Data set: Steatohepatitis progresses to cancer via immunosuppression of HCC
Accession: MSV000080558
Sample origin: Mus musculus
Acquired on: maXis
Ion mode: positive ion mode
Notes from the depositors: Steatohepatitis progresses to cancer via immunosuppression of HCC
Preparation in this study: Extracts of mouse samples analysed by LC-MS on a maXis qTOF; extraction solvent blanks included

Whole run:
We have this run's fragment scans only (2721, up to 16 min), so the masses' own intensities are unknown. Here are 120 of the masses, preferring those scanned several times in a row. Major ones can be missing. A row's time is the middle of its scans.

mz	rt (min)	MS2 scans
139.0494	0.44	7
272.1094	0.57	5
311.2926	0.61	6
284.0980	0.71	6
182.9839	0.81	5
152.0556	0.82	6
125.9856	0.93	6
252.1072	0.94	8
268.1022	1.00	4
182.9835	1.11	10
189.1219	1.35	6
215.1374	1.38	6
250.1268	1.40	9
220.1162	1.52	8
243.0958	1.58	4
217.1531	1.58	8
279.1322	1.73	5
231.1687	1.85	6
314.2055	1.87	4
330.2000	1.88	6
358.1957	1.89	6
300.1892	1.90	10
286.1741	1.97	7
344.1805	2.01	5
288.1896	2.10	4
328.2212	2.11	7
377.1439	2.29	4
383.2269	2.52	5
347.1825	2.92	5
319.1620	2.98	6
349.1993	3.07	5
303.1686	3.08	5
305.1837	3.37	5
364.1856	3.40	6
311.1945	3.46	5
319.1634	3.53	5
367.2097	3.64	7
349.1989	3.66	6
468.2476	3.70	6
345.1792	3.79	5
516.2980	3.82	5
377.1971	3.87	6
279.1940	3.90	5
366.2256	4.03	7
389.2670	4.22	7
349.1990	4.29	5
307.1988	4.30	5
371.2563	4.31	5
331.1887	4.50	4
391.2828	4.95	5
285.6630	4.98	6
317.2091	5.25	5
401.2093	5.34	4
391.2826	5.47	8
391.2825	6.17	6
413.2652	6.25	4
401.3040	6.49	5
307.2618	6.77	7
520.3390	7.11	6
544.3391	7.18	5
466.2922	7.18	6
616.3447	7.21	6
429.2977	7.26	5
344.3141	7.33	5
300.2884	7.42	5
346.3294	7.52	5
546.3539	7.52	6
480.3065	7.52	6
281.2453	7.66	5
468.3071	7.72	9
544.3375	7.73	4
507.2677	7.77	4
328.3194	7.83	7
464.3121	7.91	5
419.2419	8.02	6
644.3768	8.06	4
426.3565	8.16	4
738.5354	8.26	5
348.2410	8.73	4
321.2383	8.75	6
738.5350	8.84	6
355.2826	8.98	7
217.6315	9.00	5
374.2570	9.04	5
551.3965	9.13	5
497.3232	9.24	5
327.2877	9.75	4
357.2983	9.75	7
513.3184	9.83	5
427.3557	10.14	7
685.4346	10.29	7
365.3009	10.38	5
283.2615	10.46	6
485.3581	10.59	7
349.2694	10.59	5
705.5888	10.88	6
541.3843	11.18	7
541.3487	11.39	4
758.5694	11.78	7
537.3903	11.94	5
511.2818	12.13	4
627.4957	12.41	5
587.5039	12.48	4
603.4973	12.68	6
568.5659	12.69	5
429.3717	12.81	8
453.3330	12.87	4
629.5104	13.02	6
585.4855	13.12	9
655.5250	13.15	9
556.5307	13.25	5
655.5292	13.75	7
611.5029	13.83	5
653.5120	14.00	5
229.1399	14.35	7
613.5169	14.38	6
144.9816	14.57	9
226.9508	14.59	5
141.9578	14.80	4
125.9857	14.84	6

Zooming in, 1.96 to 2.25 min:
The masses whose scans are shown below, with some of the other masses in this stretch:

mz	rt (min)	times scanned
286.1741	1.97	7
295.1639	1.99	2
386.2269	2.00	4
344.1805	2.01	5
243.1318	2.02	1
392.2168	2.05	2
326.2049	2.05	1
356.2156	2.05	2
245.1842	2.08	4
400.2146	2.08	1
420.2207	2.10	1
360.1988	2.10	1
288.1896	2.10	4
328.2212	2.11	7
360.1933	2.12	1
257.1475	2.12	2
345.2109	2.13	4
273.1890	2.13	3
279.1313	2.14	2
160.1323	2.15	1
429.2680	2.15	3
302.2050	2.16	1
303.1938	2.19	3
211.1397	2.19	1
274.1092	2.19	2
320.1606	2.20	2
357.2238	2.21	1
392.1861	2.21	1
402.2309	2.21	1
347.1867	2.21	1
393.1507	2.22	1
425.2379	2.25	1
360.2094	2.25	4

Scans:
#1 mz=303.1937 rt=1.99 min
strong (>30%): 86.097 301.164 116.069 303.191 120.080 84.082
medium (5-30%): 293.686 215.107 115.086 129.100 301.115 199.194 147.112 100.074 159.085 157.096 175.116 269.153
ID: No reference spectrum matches. No formula scored well. Small ions: 115.086 C5H11N2O+, 86.097 C5H12N+, 84.082 C5H10N+. Commonly read as 86.097 (leucine or isoleucine immonium), 84.082 (lysine or pipecolate immonium), though other structures fit.

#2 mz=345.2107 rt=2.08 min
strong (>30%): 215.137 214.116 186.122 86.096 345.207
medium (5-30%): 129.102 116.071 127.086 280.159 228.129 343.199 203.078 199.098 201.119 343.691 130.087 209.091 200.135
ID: Ion C15H29N4O5+, likely [M+H]+ of C15H28N4O5; structure open. Confidence 0.93.
Peaks:
  86.096 C5H12N+
  116.071 C5H10NO2+
  127.086 C6H11N2O+
  129.102 C6H13N2O+
  130.087 C6H12NO2+
  186.122 C8H16N3O2+ (loss of C7H13NO3)
  214.116 C9H16N3O3+ (loss of C6H13NO2)
  215.137 C10H19N2O3+ (loss of C5H10N2O2)

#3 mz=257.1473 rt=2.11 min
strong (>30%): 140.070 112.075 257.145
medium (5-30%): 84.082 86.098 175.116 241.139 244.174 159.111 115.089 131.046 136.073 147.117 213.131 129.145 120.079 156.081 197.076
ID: Composition C12H21N2O4+; not identified further. A better scan would help confirm this. Confidence 0.92.
Peaks:
  84.082 C5H10N+ (loss of C7H11NO4)
  112.075 C6H10NO+ (loss of C6H11NO3)
  120.079 C8H10N+ (loss of C4H11NO4)
  140.070 C7H10NO2+ (loss of C5H11NO2)
  147.117 C11H15+ (loss of CH6N2O4)
  156.081 C11H10N+
  159.111 C7H15N2O2+ (loss of C5H6O2)

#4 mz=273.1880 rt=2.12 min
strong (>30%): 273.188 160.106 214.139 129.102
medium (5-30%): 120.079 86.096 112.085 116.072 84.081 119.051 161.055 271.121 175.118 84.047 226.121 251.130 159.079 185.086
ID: Ion C12H25N4O3+, likely [M+H]+ of C12H24N4O3; structure open. A better scan would help confirm this. Confidence 0.75.
Peaks:
  84.081 C5H10N+ (loss of C7H15N3O3)
  86.096 C5H12N+ (loss of C7H13N3O3)
  112.085 C5H10N3+ (loss of C7H15NO3)
  120.079 C8H10N+
  129.102 C6H13N2O+ (loss of C6H12N2O2)
  160.106 C6H14N3O2+ (loss of C6H11NO)
  175.118 C6H15N4O2+ (loss of C6H10O)
  273.188 C12H25N4O3+ (precursor)
Candidates for C12H24N4O3 [M+H]+, with the chance of each:
  CCC(C)C(NC(=O)CCCCNC(=N)N)C(=O)O (in silico), p=9%
  CC(C)CC(NC(=O)CCCCNC(=N)N)C(=O)O (in silico), p=5%
  something else, p=86%

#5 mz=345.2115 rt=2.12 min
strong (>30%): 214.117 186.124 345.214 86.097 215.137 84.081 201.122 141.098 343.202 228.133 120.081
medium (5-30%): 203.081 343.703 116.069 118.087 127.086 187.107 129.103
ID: Best ion formula, uncertain: C15H29N4O5+. Confidence 0.59.
Peaks:
  84.081 C5H10N+
  86.097 C5H12N+
  118.087 C5H12NO2+
  120.081 C8H10N+
  127.086 C6H11N2O+
  129.103 C6H13N2O+
  186.124 C8H16N3O2+ (loss of C7H13NO3)
  187.107 C8H15N2O3+ (loss of C7H14N2O2)
  201.122 C9H17N2O3+ (loss of C6H12N2O2)
  214.117 C9H16N3O3+ (loss of C6H13NO2)
  215.137 C10H19N2O3+ (loss of C5H10N2O2)
  228.133 C10H18N3O3+ (loss of C5H11NO2)
  345.214 C15H29N4O5+ (precursor)

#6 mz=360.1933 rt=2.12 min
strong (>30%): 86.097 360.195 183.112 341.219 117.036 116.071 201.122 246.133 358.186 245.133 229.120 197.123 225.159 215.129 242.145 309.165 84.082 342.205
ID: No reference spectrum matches. No formula scored well. Small ions: 116.071 C5H10NO2+, 86.097 C5H12N+. Commonly read as 86.097 (leucine or isoleucine immonium), though other structures fit.

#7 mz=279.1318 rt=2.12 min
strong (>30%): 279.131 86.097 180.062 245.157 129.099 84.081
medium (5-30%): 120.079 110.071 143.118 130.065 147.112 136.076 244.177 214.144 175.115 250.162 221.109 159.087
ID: Best ion formula, uncertain: C14H19N2O4+. A better scan would help confirm this.

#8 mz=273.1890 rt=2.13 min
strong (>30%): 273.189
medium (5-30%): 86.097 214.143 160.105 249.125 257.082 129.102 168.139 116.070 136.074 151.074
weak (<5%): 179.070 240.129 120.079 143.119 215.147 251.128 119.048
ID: Ion C12H25N4O3+, likely [M+H]+ of C12H24N4O3; structure open. A better scan would help confirm this. Confidence 0.84.
Peaks:
  86.097 C5H12N+ (loss of C7H13N3O3)
  116.070 C5H10NO2+ (loss of C7H15N3O)
  119.048 C8H7O+
  120.079 C8H10N+
  129.102 C6H13N2O+ (loss of C6H12N2O2)
  136.074 C8H10NO+
  143.119 C7H15N2O+ (loss of C5H10N2O2)
  151.074 C9H11O2+
  168.139 C10H18NO+ (loss of C2H7N3O2)
  214.143 C11H20NO3+ (loss of CH5N3)
  273.189 C12H25N4O3+ (precursor)
Candidates for C12H24N4O3 [M+H]+, with the chance of each:
  CCC(C)C(NC(=O)CCCCNC(=N)N)C(=O)O (in silico), p=10%
  CC(C)CC(NC(=O)CCCCNC(=N)N)C(=O)O (in silico), p=6%
  something else, p=84%

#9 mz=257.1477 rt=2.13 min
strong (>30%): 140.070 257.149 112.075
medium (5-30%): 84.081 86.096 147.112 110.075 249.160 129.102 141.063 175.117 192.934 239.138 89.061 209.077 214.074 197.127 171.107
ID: Composition C12H21N2O4+; not identified further. Confidence 0.91.
Peaks:
  84.081 C5H10N+ (loss of C7H11NO4)
  86.096 C5H12N+ (loss of C7H9NO4)
  89.061 C4H9O2+ (loss of C8H12N2O2)
  112.075 C6H10NO+ (loss of C6H11NO3)
  129.102 C6H13N2O+ (loss of C6H8O3)
  140.070 C7H10NO2+ (loss of C5H11NO2)
  147.112 C6H15N2O2+ (loss of C6H6O2)
  197.127 C10H17N2O2+ (loss of C2H4O2)
  239.138 C12H19N2O3+ (loss of H2O)
  257.149 C12H21N2O4+ (precursor)

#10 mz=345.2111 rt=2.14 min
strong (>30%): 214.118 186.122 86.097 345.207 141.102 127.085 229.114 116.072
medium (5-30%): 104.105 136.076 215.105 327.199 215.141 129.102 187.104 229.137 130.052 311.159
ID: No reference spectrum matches. Tentative formulas, best first: C15H29N4O5+ 0.10. Precursor loses H2O to 327.199. Small ions: 116.072 C5H10NO2+, 104.105 C5H14NO+, 86.097 C5H12N+. Commonly read as 104.105 (choline), 86.097 (leucine or isoleucine immonium), though other structures fit.

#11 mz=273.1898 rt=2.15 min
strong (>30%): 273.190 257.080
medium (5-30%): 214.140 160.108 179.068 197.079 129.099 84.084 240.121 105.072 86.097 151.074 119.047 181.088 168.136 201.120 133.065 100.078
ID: Composition C12H25N4O3+; not identified further. A better scan would help confirm this.

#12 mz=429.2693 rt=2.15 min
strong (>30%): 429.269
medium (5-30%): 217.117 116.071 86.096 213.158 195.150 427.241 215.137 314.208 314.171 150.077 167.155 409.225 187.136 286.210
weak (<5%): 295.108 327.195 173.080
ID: Best ion formula, uncertain: C20H37N4O6+. A better scan would help confirm this. Confidence 0.76.
Peaks:
  86.096 C5H12N+
  116.071 C5H10NO2+
  150.077 C5H12NO4+
  167.155 C10H19N2+
  195.150 C11H19N2O+
  213.158 C11H21N2O2+
  215.137 C10H19N2O3+
  217.117 C9H17N2O4+
  286.210 C14H28N3O3+ (loss of C6H9NO3)
  314.208 C15H28N3O4+ (loss of C5H9NO2)
  429.269 C20H37N4O6+ (precursor)

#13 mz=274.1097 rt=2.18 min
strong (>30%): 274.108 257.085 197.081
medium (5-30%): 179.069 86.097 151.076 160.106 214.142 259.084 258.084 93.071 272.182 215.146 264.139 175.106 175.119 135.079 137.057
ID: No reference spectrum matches. Tentative formulas, best first: C12H20NO4S+ 0.49. Precursor loses NH3 to 257.085. Small ions: 93.071 C7H9+, 86.097 C5H12N+. Commonly read as 86.097 (leucine or isoleucine immonium), though other structures fit.

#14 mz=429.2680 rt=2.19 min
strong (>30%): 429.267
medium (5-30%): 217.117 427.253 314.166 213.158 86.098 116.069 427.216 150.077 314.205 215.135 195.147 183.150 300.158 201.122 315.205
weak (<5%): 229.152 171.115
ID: Ion C20H37N4O6+, likely [M+H]+ of C20H36N4O6; structure open. A better scan would help confirm this. Confidence 0.88.
Peaks:
  116.069 C5H10NO2+
  171.115 C13H15+
  183.150 C10H19N2O+
  195.147 C11H19N2O+
  201.122 C9H17N2O3+
  213.158 C11H21N2O2+
  215.135 C10H19N2O3+
  217.117 C9H17N2O4+
  229.152 C11H21N2O3+
  300.158 C18H22NO3+
  314.166 C14H24N3O5+ (loss of C6H13NO)
  314.205 C15H28N3O4+ (loss of C5H9NO2)
  315.205 C19H27N2O2+
  429.267 C20H37N4O6+ (precursor)

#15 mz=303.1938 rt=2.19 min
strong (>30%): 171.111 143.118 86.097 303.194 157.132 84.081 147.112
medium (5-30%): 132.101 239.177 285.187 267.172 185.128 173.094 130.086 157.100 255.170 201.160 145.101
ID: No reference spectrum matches. No formula scored well. Precursor loses 2 H2O to 267.172, CH2O2 + H2O to 239.177. Small ions: 86.097 C5H12N+, 84.081 C5H10N+. Commonly read as 86.097 (leucine or isoleucine immonium), 84.081 (lysine or pipecolate immonium), though other structures fit.

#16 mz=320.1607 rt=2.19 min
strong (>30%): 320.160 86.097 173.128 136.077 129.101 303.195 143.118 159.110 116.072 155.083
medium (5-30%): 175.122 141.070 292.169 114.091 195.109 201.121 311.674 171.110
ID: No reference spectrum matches. No formula scored well. Small ions: 86.097 C5H12N+. Commonly read as 86.097 (leucine or isoleucine immonium), though other structures fit.

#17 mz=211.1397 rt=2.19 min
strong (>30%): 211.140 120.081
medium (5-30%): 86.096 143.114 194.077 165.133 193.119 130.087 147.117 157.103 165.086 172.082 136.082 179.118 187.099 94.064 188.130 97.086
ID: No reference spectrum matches. No formula scored well. Precursor loses CH2O2 to 165.133. Small ions: 86.096 C5H12N+. Commonly read as 86.096 (leucine or isoleucine immonium), though other structures fit.

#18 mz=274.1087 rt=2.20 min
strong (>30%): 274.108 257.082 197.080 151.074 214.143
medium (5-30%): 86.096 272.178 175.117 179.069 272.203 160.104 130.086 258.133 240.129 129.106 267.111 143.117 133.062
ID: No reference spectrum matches. Tentative formulas, best first: C12H20NO4S+ 0.50; C15H16NO4+ 0.21. Assuming C12H20NO4S+: assigned ions: 257.082 C12H17O4S+, 214.143 C11H20NO3+, 197.080 C10H13O4+, 179.069 C10H11O3+, 151.074 C9H11O2+, 133.062 C9H9O+. Precursor loses NH3 to 257.082.

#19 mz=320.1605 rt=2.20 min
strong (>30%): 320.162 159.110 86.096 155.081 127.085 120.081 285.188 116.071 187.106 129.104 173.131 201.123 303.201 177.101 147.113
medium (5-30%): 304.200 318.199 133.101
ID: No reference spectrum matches. No formula scored well. Small ions: 133.101 C10H13+, 116.071 C5H10NO2+, 86.096 C5H12N+. Commonly read as 86.096 (leucine or isoleucine immonium), though other structures fit.

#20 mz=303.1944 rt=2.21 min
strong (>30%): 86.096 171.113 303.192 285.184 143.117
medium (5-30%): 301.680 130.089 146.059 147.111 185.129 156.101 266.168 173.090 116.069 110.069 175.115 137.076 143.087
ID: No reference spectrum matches. No formula scored well. Precursor loses H2O to 285.184. Small ions: 86.096 C5H12N+. Commonly read as 86.096 (leucine or isoleucine immonium), though other structures fit.

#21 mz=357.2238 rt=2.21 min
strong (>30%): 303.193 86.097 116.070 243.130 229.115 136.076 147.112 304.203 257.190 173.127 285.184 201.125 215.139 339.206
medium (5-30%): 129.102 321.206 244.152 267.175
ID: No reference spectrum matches. No formula scored well. Precursor loses 3 H2O to 303.193. Small ions: 116.070 C5H10NO2+, 86.097 C5H12N+. Commonly read as 86.097 (leucine or isoleucine immonium), though other structures fit.

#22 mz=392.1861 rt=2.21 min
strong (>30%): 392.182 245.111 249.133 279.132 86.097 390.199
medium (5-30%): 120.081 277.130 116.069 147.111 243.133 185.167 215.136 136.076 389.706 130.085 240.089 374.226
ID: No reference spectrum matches. No formula scored well. Small ions: 116.069 C5H10NO2+, 86.097 C5H12N+. Commonly read as 86.097 (leucine or isoleucine immonium), though other structures fit.

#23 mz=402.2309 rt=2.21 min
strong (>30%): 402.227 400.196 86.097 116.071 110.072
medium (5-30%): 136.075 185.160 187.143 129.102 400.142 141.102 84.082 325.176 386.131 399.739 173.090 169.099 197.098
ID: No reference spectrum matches. No formula scored well. Small ions: 116.071 C5H10NO2+, 86.097 C5H12N+, 84.082 C5H10N+. Commonly read as 86.097 (leucine or isoleucine immonium), 84.082 (lysine or pipecolate immonium), though other structures fit.

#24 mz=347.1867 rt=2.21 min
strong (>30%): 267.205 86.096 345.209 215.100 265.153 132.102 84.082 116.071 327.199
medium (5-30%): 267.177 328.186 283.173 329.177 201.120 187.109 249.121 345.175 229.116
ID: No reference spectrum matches. No formula scored well. Precursor loses H2O to 329.177, CH2O2 + H2O to 283.173. Small ions: 116.071 C5H10NO2+, 86.096 C5H12N+, 84.082 C5H10N+. Commonly read as 86.096 (leucine or isoleucine immonium), 84.082 (lysine or pipecolate immonium), though other structures fit.

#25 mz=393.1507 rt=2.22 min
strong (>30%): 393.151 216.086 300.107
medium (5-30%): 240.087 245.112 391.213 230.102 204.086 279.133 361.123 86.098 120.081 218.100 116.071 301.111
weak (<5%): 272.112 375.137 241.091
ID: Tentatively COC(=O)NC(C(=O)OC)C(O)Cc1c(C)nc2n(C)c3nc[nH]c3c(=O)n12 (C16H20N6O6, [M+H]+). Confidence 0.63.
Peaks:
  86.098 C5H12N+
  116.071 C5H10NO2+
  120.081 C8H10N+
  218.100 C9H16NO5+ (loss of C7H5N5O)
  300.107 C14H14N5O3+ (loss of C2H7NO3)
  361.123 C15H17N6O5+ (loss of CH4O)
  375.137 C16H19N6O5+ (loss of H2O)
  393.151 C16H21N6O6+ (precursor)
Candidates for C16H20N6O6 [M+H]+, with the chance of each:
  COC(=O)NC(C(=O)OC)C(O)Cc1c(C)nc2n(C)c3nc[nH]c3c(=O)n12, p=63%
  COC(=O)NC(CC(O)c1c(C)nc2n(C)c3nc[nH]c3c(=O)n12)C(=O)OC (in silico), p=3%
  something else, p=34%

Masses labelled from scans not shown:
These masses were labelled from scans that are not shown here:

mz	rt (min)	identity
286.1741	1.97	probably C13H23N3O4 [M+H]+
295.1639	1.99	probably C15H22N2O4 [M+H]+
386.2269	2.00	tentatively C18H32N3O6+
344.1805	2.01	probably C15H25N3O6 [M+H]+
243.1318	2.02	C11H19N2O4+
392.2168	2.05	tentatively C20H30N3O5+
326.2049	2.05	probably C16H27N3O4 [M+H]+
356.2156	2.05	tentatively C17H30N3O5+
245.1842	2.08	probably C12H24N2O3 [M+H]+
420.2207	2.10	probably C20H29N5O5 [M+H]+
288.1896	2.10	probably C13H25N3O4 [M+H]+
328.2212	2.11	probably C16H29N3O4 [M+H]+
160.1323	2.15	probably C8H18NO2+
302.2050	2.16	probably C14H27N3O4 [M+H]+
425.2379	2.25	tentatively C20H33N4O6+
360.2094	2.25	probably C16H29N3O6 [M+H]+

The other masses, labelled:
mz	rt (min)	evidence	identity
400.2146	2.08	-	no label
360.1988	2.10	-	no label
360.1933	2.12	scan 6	no label
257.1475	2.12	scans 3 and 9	probably C12H21N2O4+
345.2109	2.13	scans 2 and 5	probably C15H28N4O5 [M+H]+
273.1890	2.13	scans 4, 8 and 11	probably C12H24N4O3 [M+H]+
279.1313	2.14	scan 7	tentatively C14H19N2O4+
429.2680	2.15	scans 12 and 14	probably C20H36N4O6 [M+H]+
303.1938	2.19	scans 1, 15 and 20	no label
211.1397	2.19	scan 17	no label
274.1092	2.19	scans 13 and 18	no label
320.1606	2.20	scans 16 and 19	no label
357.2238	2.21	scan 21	no label
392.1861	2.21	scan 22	no label
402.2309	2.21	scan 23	no label
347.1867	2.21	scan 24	no label
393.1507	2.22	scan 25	tentatively COC(=O)NC(C(=O)OC)C(O)Cc1c(C)nc2n(C)c3nc[nH]c3c(=O)n12, C16H20N6O6 [M+H]+